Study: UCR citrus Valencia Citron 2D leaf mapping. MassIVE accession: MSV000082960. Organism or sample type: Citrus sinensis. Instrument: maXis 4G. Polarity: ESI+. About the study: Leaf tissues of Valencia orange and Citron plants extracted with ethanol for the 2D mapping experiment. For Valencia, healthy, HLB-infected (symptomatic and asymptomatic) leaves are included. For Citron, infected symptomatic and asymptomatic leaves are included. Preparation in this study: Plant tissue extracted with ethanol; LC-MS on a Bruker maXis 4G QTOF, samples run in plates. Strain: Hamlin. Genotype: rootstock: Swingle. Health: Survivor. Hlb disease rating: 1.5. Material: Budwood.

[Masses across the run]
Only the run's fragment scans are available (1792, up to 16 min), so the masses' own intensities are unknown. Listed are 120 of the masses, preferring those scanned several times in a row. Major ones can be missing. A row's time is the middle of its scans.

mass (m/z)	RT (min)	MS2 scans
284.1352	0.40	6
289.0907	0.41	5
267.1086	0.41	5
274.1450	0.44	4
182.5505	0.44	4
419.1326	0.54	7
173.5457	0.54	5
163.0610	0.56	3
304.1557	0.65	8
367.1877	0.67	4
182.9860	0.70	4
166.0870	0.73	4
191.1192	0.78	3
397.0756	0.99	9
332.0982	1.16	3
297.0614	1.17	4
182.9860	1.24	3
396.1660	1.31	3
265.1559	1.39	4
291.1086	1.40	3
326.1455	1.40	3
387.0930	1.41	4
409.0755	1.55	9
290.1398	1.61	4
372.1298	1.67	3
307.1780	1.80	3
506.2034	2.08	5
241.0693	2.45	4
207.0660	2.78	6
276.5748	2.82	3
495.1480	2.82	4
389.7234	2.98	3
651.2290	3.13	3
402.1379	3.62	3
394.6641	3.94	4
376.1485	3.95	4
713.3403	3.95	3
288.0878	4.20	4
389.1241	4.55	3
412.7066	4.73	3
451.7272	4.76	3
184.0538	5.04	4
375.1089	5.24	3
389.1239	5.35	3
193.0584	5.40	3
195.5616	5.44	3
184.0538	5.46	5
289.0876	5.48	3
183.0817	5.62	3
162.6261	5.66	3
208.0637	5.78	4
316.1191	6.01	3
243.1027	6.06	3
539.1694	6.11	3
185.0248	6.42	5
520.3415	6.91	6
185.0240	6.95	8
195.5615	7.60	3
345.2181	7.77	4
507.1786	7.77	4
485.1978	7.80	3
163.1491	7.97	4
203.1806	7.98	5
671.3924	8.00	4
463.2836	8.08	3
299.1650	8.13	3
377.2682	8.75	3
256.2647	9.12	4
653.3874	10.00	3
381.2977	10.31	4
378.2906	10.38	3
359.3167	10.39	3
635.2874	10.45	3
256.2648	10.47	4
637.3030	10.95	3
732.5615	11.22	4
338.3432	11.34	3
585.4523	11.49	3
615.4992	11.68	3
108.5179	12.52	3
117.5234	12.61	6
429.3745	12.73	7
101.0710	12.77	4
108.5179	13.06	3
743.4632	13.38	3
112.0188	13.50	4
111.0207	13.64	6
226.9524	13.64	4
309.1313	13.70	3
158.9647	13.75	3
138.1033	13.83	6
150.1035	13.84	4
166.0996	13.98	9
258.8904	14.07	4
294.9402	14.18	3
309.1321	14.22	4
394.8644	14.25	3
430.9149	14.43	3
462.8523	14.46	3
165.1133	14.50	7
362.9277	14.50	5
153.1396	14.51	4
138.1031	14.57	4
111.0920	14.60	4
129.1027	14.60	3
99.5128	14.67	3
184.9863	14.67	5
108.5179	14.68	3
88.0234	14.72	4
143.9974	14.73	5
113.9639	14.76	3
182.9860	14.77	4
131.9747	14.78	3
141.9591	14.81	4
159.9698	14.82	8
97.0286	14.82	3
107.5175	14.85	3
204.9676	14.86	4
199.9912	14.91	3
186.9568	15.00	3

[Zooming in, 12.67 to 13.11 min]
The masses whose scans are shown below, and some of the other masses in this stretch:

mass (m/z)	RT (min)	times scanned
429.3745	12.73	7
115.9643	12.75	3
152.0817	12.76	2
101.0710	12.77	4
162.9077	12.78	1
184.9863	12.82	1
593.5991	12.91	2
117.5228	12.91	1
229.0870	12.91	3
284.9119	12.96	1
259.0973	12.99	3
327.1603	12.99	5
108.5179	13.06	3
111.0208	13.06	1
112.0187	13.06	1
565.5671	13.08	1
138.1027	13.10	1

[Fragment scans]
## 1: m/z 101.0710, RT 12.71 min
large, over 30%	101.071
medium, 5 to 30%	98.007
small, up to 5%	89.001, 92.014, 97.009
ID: Ion formula probably C4H9N2O+.

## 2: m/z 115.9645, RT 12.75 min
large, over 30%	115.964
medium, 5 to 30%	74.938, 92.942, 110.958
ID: Likely inorganic or metal-containing ion.

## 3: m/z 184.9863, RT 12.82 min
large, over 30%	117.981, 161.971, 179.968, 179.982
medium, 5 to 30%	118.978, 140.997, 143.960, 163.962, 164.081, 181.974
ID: Likely inorganic or metal-containing ion.

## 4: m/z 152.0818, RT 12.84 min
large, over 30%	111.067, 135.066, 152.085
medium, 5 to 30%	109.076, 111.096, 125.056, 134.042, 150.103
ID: Ion formula probably C7H10N3O+. A better scan would help confirm this.

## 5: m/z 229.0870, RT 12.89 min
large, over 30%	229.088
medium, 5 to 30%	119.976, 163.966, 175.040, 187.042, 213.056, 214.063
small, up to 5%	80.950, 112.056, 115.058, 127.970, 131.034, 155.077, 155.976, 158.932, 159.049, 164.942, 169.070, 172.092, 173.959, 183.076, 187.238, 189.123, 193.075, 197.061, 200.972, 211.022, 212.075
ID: Ion formula probably C14H13O3+.

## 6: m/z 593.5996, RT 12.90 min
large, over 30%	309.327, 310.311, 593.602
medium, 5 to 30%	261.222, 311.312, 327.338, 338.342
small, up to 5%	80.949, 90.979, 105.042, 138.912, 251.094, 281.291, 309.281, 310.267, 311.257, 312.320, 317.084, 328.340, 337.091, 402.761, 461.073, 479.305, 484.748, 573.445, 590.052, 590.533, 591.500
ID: Likely CCCCCCCCCCCCCCCCCC(=O)NCCNC(=O)CCCCCCCCCCCCCCCCC or a close isomer (C38H76N2O2, [M+H]+). Likely class: Fatty Acyls.
Annotated peaks: 261.222: C18H29O+; 309.327: C20H41N2+; 310.311: C20H40NO+; 327.338: C20H43N2O+; 338.342: C22H44NO+; 593.602: C38H77N2O2+ (precursor)

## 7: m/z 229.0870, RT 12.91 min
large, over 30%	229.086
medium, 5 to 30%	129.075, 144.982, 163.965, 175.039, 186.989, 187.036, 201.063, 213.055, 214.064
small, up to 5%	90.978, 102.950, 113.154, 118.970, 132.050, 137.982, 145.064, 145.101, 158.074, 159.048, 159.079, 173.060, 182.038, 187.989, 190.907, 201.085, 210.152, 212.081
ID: Ion formula probably C14H13O3+.

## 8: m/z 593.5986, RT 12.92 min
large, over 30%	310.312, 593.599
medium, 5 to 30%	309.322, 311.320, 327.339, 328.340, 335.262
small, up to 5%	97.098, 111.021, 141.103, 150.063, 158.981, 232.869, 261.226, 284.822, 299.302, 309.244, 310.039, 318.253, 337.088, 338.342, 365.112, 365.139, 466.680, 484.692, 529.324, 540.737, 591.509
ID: Likely CCCCCCCCCCCCCCCCCC(=O)NCCNC(=O)CCCCCCCCCCCCCCCCC or a close isomer (C38H76N2O2, [M+H]+). Likely class: Fatty Acyls.
Annotated peaks: 310.312: C20H40NO+; 327.339: C20H43N2O+; 593.599: C38H77N2O2+ (precursor)

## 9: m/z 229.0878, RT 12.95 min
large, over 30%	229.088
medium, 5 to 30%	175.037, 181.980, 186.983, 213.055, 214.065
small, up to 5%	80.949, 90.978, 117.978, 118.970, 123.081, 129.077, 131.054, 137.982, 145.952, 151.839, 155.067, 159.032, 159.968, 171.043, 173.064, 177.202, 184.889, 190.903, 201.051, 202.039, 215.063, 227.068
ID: The ion is C14H13O3+. A better scan would help confirm this.

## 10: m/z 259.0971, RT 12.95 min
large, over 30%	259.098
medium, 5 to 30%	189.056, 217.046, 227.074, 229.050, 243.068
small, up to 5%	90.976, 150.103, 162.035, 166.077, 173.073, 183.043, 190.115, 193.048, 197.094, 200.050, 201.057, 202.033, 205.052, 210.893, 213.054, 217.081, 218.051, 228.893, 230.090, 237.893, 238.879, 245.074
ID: Likely formula C15H14O4 ([M+H]+, ion C15H15O4+).

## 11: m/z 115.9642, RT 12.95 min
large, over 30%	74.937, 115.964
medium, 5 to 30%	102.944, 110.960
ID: Likely inorganic or metal-containing ion.

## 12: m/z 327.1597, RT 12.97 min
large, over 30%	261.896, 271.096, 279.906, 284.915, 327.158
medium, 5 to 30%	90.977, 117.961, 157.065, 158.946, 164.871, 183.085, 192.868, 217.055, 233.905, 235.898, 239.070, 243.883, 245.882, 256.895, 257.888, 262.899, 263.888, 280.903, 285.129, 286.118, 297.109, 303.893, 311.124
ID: Ion formula probably C20H23O4+. A better scan would help confirm this. Some main peaks are unassigned, so the spectrum may be mixed.

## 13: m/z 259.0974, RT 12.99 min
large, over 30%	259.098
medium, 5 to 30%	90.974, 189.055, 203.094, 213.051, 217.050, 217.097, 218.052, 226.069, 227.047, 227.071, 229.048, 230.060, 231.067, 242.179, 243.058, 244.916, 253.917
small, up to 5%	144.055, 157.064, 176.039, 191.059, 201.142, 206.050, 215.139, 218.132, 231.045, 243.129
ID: Ion formula probably C15H15O4+.

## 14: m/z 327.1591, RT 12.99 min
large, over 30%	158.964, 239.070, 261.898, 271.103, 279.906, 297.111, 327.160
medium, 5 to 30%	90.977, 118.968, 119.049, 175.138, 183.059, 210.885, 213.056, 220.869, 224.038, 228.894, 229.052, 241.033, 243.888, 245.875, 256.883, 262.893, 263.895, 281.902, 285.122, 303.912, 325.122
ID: Ion formula probably C20H23O4+. A better scan would help confirm this. Some main peaks are unassigned, so the spectrum may be mixed.

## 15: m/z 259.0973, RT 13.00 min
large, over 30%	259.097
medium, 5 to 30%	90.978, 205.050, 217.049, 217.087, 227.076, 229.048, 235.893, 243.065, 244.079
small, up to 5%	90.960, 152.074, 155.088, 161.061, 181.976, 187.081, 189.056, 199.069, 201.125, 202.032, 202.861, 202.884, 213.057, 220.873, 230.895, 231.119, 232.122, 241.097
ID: Ion formula probably C15H15O4+.

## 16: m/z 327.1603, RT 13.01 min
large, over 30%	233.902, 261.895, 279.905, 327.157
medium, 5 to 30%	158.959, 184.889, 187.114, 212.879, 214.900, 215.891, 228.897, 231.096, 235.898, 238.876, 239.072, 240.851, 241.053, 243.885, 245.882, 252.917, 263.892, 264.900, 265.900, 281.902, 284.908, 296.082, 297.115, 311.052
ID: Ion formula probably C20H23O4+. A better scan would help confirm this. Some main peaks are unassigned, so the spectrum may be mixed.

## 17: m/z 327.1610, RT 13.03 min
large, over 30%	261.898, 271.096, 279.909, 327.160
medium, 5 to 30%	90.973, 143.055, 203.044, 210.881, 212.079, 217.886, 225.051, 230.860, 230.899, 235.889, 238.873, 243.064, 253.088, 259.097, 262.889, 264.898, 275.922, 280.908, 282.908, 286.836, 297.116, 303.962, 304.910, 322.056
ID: Ion formula probably C20H23O4+. A better scan would help confirm this. Some main peaks are unassigned, so the spectrum may be mixed.

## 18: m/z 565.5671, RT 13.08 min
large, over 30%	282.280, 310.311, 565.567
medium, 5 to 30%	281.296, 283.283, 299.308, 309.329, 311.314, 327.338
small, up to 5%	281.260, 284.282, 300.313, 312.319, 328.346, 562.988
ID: Likely N-[2-(hexadecanoylamino)ethyl]octadecanamide, CCCCCCCCCCCCCCCCCC(=O)NCCNC(=O)CCCCCCCCCCCCCCC or a close isomer (C36H72N2O2, [M+H]+). Likely class: Fatty Acyls.
Annotated peaks: 281.296: C18H37N2+; 282.280: C18H36NO+; 299.308: C18H39N2O+; 309.329: C20H41N2+; 310.311: C20H40NO+; 327.338: C20H43N2O+; 565.567: C36H73N2O2+ (precursor)

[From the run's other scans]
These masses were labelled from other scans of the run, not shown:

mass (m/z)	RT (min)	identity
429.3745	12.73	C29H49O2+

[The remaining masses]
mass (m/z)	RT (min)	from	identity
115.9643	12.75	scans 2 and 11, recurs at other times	probably an inorganic or metal-containing ion (perhaps background, or a peak's tail)
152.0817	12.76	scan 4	tentatively C7H10N3O+
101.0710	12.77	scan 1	tentatively C4H9N2O+
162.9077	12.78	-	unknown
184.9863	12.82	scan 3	probably an inorganic or metal-containing ion
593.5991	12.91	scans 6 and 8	likely CCCCCCCCCCCCCCCCCC(=O)NCCNC(=O)CCCCCCCCCCCCCCCCC or an isomer, C38H76N2O2 [M+H]+, usually a lab contaminant
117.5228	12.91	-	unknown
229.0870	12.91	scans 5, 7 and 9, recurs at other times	tentatively C14H13O3+ (perhaps background, or a peak's tail)
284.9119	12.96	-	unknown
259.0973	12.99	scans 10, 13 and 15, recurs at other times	probably C15H14O4 [M+H]+ (perhaps background, or a peak's tail)
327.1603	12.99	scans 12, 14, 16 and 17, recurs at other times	tentatively C20H23O4+ (the spectrum may be mixed) (perhaps background, or a peak's tail)
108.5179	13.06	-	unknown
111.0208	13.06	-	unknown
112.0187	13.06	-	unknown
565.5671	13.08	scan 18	likely N-[2-(hexadecanoylamino)ethyl]octadecanamide or an isomer, C36H72N2O2 [M+H]+, usually a lab contaminant
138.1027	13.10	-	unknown